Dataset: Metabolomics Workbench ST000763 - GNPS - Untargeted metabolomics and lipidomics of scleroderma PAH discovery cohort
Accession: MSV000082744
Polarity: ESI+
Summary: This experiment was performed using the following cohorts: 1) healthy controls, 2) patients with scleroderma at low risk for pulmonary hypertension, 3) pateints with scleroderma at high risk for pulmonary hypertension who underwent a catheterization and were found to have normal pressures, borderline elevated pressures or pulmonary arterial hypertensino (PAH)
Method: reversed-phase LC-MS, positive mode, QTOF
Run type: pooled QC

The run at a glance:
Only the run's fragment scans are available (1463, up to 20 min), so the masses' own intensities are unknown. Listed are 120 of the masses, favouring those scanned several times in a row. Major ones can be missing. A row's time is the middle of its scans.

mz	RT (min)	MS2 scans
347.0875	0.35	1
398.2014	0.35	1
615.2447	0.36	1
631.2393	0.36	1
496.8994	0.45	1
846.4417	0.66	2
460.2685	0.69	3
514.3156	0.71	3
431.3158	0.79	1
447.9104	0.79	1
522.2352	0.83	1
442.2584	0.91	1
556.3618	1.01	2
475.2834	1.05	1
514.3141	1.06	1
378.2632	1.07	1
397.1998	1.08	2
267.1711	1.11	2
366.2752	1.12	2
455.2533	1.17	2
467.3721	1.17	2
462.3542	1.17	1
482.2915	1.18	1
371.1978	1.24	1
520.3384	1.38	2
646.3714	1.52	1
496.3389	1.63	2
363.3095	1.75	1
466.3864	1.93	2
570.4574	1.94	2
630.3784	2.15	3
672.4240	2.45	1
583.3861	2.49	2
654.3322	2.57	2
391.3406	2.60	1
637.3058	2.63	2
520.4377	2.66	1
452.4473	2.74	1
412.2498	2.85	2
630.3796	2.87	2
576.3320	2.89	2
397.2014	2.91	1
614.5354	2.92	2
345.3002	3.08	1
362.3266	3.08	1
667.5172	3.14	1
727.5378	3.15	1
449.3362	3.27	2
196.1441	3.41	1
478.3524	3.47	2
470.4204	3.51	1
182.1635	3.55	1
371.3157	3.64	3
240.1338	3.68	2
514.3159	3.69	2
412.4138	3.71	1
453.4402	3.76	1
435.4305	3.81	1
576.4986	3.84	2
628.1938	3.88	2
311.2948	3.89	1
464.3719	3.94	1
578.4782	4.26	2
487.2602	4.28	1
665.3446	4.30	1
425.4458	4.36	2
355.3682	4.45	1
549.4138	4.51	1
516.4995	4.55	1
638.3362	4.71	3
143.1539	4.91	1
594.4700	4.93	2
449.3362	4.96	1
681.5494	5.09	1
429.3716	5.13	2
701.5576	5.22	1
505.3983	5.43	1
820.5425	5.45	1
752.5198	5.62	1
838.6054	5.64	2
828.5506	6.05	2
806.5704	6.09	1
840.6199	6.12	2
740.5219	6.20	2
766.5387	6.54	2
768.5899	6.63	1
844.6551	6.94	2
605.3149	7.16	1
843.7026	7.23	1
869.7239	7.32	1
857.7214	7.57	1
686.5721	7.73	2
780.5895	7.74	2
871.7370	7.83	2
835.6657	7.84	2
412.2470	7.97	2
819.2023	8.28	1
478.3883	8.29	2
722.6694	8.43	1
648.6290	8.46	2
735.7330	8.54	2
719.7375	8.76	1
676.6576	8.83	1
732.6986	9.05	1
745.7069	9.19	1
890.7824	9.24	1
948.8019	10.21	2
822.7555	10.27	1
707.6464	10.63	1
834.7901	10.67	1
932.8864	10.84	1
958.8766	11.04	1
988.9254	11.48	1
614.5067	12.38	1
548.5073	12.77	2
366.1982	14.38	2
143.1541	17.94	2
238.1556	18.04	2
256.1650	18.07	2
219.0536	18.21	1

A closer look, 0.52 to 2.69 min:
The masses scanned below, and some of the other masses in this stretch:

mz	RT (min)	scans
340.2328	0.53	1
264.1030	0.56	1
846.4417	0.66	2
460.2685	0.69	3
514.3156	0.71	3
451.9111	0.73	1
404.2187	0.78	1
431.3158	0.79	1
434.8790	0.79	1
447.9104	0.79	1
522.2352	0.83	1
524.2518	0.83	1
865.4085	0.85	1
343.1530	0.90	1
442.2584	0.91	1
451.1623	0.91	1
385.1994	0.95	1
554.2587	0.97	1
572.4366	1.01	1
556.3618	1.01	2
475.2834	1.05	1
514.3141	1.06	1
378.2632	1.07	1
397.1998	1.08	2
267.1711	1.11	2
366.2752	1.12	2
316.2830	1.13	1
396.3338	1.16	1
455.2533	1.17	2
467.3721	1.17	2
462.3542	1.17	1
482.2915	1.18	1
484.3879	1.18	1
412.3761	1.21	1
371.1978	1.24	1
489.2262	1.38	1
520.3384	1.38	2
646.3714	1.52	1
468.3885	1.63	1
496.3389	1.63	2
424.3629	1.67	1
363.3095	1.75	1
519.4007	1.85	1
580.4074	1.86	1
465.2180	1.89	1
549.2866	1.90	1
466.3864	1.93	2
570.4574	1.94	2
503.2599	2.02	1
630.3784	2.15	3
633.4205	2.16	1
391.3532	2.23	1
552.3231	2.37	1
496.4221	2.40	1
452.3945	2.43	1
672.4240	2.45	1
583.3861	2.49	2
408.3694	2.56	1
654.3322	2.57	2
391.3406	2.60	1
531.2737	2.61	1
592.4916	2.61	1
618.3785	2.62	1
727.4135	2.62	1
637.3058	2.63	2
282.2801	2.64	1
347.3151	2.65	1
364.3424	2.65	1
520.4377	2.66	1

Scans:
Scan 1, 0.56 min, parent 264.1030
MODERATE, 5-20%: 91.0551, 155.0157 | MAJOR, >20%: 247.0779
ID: Ion formula C14H18NO2S+; adduct and structure open. Likely class: Benzene and substituted derivatives.
Assigned peaks: 247.0779 C14H15O2S+ (NH3 lost); 155.0157 C7H7O2S+; 91.0551 C7H7+

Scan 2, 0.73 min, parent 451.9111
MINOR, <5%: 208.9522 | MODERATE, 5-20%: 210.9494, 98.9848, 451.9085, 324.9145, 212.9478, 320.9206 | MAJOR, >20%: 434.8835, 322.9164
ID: Likely inorganic or metal-containing ion.

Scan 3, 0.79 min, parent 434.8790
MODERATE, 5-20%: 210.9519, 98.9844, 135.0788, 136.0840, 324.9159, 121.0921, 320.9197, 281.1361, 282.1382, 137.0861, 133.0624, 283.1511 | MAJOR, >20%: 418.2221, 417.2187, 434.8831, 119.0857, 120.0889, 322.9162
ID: Low-mass fragments fit 119.0857 C9H11+. No confident formula. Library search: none.

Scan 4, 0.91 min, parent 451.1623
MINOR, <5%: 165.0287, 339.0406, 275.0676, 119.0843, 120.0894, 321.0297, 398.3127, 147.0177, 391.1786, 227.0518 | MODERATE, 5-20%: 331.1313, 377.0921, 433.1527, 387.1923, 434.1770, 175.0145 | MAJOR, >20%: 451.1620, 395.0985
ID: The ion is best explained as C21H20FN8O3+.
Assigned peaks: 451.1620 precursor; 433.1527 C21H18FN8O2+ (H2O lost); 395.0985 C17H12FN8O3+ (C4H8 lost); 227.0518 C14H8FO2+; 165.0287 C7H5N2O3+

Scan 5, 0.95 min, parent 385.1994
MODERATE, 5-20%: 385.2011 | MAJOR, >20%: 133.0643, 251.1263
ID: Ion formula C23H29O5+; adduct and structure open.
Assigned peaks: 385.2011 precursor; 251.1263 C14H19O4+; 133.0643 C9H9O+

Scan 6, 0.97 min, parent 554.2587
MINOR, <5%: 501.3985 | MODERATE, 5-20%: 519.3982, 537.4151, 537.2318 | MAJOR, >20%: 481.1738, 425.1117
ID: The ion is best explained as C22H42Cl2N7O5+.
Assigned peaks: 537.2318 C22H39Cl2N6O5+ (NH3 lost); 481.1738 C18H31Cl2N6O5+ (C4H11N lost); 425.1117 C14H23Cl2N6O5+

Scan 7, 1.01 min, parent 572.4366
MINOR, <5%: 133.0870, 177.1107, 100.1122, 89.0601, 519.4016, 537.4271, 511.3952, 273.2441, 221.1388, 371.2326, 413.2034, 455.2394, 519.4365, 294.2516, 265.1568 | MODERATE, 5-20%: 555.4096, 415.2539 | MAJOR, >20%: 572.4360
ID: Ion C28H62NO10+, likely [M+NH4]+ of C28H58O10; structure open. Likely class: Organooxygen compounds.
Chance of each structure for C28H58O10 [M+NH4]+: CCCCCCCCCCOCCOCCOCCOCCOCCOCCOCCOCCOCCO 52%; CC(C)CCCCCCCOCCOCCOCCOCCOCCOCCOCCOCCOCCO 6%; other 42%
Assigned peaks: 572.4360 precursor; 555.4096 C28H59O10+ (NH3 lost); 415.2539 C18H39O10+; 273.2441 C16H33O3+; 221.1388 C10H21O5+; 133.0870 C6H13O3+; 89.0601 C4H9O2+

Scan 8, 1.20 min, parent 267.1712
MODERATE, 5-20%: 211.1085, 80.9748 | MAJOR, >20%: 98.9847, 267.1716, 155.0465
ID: Ion formula C12H28O4P+; adduct and structure open. Likely class: Organic phosphoric acids and derivatives. Possibly formed in the source.
Assigned peaks: 267.1716 precursor; 211.1085 C8H20O4P+ (C4H8 lost); 155.0465 C4H12O4P+; 98.9847 H4O4P+

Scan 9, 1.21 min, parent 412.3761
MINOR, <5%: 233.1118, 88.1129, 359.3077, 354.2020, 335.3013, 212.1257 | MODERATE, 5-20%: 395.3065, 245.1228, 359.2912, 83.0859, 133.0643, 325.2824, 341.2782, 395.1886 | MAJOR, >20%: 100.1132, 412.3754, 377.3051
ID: Low-mass fragments fit 100.1132 C6H14N+, 83.0859 C6H11+. Formula candidates: C25H50NO3+ 0.30. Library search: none.

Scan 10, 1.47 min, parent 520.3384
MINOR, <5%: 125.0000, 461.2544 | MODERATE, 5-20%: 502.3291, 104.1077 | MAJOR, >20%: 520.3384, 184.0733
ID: Lipid: LPC 18:2 (C26H50NO7P, [M+H]+). Double-bond position and branching are not determined.
Assigned peaks: 520.3384 precursor; 502.3291 C26H49NO6P+ (H2O lost); 184.0733 C5H15NO4P+; 125.0000 C2H6O4P+; 104.1077 C5H14NO+

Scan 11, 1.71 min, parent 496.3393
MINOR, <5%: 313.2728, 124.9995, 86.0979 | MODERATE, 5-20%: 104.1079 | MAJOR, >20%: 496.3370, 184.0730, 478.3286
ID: Fragments are those of a lysophosphatidylcholine. Mass fits LPC 16:0, C24H50NO7P, as [M+H]+.
Assigned peaks: 496.3370 precursor; 478.3286 C24H49NO6P+ (H2O lost); 313.2728 C19H37O3+; 184.0730 C5H15NO4P+; 124.9995 C2H6O4P+; 104.1079 C5H14NO+

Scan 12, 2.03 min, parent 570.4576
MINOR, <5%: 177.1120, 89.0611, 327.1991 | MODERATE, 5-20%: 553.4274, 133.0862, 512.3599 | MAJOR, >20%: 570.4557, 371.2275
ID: Ion C29H64NO9+, likely [M+NH4]+ of C29H60O9; structure open.
Chance of each structure for C29H60O9 [M+NH4]+: CCCCCCCCCCCC(C)OCCOCCOCCOCCOCCOCCOCCOCCO 23%; CCCCCCCCCCCCCOCCOCCOCCOCCOCCOCCOCCOCCO 6%; CCCCCCC(CCCCCC)OCCOCCOCCOCCOCCOCCOCCOCCO (in silico) 3%; other 68%
Assigned peaks: 570.4557 precursor; 553.4274 C29H61O9+ (NH3 lost); 371.2275 C16H35O9+; 177.1120 C8H17O4+; 133.0862 C6H13O3+

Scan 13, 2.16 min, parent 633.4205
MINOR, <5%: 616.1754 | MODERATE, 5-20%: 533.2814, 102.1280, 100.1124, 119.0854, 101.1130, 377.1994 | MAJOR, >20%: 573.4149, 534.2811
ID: Low-mass fragments fit 119.0854 C9H11+, 102.1280 C6H16N+, 100.1124 C6H14N+. No confident formula. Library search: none.

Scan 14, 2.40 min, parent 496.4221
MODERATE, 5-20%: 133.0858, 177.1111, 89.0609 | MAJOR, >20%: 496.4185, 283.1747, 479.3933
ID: Ion C26H58NO7+, likely [M+NH4]+ of C26H54O7; structure open.
Assigned peaks: 496.4185 precursor; 479.3933 C26H55O7+ (NH3 lost); 283.1747 C12H27O7+

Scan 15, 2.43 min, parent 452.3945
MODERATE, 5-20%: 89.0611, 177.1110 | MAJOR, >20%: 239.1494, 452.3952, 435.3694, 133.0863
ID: Ion C24H54NO6+, likely [M+NH4]+ of C24H50O6; structure open.
Chance of each structure for C24H50O6 [M+NH4]+: CCCCCCCCCCCCCCOCCOCCOCCOCCOCCO 43%; CCCCCCCCCCCCC(C)OCCOCCOCCOCCOCCO (in silico) 5%; other 52%
Assigned peaks: 452.3952 precursor; 435.3694 C24H51O6+ (NH3 lost); 239.1494 C10H23O6+

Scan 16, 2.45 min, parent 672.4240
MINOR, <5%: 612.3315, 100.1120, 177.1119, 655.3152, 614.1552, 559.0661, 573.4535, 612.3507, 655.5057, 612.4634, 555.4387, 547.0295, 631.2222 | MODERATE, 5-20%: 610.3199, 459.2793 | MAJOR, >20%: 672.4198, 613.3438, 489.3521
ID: Low-mass fragments fit 100.1120 C6H14N+. No confident formula. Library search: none.

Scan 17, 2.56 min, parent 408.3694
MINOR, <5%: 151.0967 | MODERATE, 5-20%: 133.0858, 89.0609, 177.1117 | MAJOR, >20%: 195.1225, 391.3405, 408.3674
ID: [M+NH4]+ of C22H46O5; a weak lead is 2-[2-[2-(2-tetradecoxyethoxy)ethoxy]ethoxy]ethanol, CCCCCCCCCCCCCCOCCOCCOCCOCCO or something close to it. Likely class: Organooxygen compounds.
Assigned peaks: 408.3674 precursor; 391.3405 C22H47O5+ (NH3 lost); 195.1225 C8H19O5+; 151.0967 C6H15O4+

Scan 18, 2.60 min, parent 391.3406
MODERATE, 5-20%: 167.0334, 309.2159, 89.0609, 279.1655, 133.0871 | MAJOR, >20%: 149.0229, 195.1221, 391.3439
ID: Elutes with scan 17, and the two masses fit one molecule, C22H46O5, as [M+NH4]+ there and [M+H]+ here. That would make the ion C22H47O5+.

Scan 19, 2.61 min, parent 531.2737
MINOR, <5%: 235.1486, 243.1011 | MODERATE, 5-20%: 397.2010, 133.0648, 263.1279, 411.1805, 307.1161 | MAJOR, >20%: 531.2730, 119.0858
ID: Tentative composition C33H39O6+. This ion alone may not settle the call.
Assigned peaks: 531.2730 precursor; 411.1805 C24H27O6+; 397.2010 C24H29O5+; 307.1161 C16H19O6+; 263.1279 C15H19O4+; 243.1011 C15H15O3+; 235.1486 C18H19+; 133.0648 C9H9O+; 119.0858 C9H11+

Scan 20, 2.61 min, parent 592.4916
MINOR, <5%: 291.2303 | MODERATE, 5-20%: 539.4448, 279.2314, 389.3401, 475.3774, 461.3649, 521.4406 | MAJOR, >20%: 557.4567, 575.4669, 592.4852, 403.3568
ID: Ion C36H66NO5+, likely [M+NH4]+ of C36H62O5; structure open.
Assigned peaks: 575.4669 C36H63O5+ (NH3 lost); 557.4567 C36H61O4+ (H2O + NH3 lost); 539.4448 C36H59O3+ (2 H2O + NH3 lost); 475.3774 C30H51O4+; 461.3649 C29H49O4+; 403.3568 C27H47O2+; 389.3401 C26H45O2+; 291.2303 C19H31O2+; 279.2314 C18H31O2+

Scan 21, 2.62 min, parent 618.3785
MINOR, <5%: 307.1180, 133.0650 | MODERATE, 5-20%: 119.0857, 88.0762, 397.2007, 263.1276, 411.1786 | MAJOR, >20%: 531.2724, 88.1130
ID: Low-mass fragments fit 119.0857 C9H11+, 88.1130 C5H14N+, 88.0762 C4H10NO+. Formula candidates: C38H52NO6+ 0.33. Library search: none.

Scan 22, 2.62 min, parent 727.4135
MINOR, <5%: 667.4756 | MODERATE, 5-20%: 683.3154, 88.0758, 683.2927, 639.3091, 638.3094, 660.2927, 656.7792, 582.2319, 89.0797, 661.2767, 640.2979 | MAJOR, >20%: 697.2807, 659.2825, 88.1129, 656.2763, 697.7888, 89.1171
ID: Low-mass fragments fit 88.1129 C5H14N+, 88.0758 C4H10NO+. No confident formula. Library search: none.

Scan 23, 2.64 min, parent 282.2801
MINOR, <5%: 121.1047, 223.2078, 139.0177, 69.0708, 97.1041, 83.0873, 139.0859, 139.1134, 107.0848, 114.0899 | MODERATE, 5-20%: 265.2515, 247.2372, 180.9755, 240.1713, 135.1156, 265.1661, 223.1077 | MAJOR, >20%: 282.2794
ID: Ion formula C18H36NO+; adduct and structure open. A better scan would help confirm this.

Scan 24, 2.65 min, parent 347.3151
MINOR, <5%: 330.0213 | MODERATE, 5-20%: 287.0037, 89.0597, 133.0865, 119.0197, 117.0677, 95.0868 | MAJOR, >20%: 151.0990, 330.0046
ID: Ion formula C20H43O4+; adduct and structure open.

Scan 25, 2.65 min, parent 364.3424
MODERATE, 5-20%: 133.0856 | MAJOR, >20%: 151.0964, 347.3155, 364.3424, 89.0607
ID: Likely 2-[2-(2-tetradecoxyethoxy)ethoxy]ethanol, CCCCCCCCCCCCCCOCCOCCOCCO or a close isomer (C20H42O4, [M+NH4]+). Likely class: Organooxygen compounds.
Assigned peaks: 364.3424 precursor; 347.3155 C20H43O4+ (NH3 lost); 151.0964 C6H15O4+

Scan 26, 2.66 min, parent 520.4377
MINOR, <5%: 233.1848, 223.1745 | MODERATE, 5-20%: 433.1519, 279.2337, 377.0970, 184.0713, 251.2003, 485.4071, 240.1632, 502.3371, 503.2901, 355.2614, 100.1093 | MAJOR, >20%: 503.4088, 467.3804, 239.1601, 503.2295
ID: Formula candidates: C32H58NO4+ 0.13. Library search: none.

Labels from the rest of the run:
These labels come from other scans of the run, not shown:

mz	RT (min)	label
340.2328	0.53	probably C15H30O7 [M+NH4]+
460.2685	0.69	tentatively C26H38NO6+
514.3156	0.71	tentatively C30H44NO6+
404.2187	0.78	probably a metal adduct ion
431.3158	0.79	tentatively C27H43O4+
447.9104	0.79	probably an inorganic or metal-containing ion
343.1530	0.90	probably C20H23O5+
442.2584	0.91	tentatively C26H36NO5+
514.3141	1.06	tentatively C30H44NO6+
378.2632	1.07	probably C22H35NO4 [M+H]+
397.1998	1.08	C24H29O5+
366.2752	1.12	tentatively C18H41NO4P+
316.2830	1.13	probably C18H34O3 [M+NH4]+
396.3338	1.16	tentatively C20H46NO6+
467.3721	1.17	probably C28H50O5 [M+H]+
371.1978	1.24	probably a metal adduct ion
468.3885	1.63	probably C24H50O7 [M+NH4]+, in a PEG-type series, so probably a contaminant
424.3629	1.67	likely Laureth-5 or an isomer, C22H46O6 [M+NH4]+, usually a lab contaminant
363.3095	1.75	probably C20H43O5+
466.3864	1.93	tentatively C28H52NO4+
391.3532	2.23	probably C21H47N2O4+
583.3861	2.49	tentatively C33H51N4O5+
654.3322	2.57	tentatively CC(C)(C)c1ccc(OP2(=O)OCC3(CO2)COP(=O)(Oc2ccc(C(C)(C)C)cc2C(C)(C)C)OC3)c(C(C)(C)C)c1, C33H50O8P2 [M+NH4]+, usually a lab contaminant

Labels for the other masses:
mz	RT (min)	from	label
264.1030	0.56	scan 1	C14H18NO2S+
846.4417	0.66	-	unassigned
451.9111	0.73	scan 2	probably an inorganic or metal-containing ion
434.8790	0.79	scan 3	unassigned
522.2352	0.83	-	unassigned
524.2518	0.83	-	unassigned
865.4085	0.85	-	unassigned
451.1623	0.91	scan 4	C21H20FN8O3+
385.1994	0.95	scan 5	C23H29O5+
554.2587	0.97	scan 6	C22H42Cl2N7O5+
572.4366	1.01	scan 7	probably C28H58O10 [M+NH4]+
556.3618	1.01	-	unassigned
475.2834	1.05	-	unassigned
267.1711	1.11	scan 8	C12H28O4P+
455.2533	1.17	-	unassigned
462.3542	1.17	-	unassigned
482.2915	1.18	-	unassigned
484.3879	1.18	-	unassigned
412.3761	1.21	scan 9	unassigned
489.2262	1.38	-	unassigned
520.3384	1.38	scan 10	LPC 18:2, C26H50NO7P [M+H]+
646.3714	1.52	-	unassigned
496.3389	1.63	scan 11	LPC 16:0, C24H50NO7P [M+H]+
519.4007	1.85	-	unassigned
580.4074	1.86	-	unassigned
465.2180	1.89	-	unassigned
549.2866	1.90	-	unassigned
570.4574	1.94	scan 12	probably C29H60O9 [M+NH4]+
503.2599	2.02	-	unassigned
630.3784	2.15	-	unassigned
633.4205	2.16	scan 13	unassigned
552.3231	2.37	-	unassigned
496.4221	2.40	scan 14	probably C26H54O7 [M+NH4]+, in a PEG-type series, so probably a contaminant
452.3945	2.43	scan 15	probably C24H50O6 [M+NH4]+, in a PEG-type series, so probably a contaminant
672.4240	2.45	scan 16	unassigned
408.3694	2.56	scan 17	tentatively 2-[2-[2-(2-tetradecoxyethoxy)ethoxy]ethoxy]ethanol or an isomer, C22H46O5 [M+NH4]+, usually a lab contaminant
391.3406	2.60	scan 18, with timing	probably [M+H]+ of the molecule that gives 408.3694 (C22H46O5), usually a lab contaminant
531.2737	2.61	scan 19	tentatively C33H39O6+
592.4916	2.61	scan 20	probably C36H62O5 [M+NH4]+
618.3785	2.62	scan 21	unassigned
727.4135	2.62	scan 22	unassigned
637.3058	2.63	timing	probably [M+H]+ of the molecule that gives 654.3322 (C33H50O8P2), usually a lab contaminant
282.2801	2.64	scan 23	probably C18H36NO+
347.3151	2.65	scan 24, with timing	probably [M+H]+ of the molecule that gives 364.3424 (likely 2-[2-(2-tetradecoxyethoxy)ethoxy]ethanol or an isomer), usually a lab contaminant
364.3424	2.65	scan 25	likely 2-[2-(2-tetradecoxyethoxy)ethoxy]ethanol or an isomer, C20H42O4 [M+NH4]+, usually a lab contaminant
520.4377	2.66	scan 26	unassigned

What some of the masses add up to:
- At 2.56 min, 2 masses probably come from one molecule, tentatively 2-[2-[2-(2-tetradecoxyethoxy)ethoxy]ethoxy]ethanol or an isomer (C22H46O5), usually a lab contaminant: 408.3694 [M+NH4]+ and 391.3406 [M+H]+.
- At 2.57 min, 2 masses probably come from one molecule, tentatively CC(C)(C)c1ccc(OP2(=O)OCC3(CO2)COP(=O)(Oc2ccc(C(C)(C)C)cc2C(C)(C)C)OC3)c(C(C)(C)C)c1 (C33H50O8P2), usually a lab contaminant: 654.3322 [M+NH4]+ and 637.3058 [M+H]+.
- At 2.65 min, 2 masses probably come from one molecule, likely 2-[2-(2-tetradecoxyethoxy)ethoxy]ethanol or an isomer (C20H42O4), usually a lab contaminant: 364.3424 [M+NH4]+ and 347.3151 [M+H]+.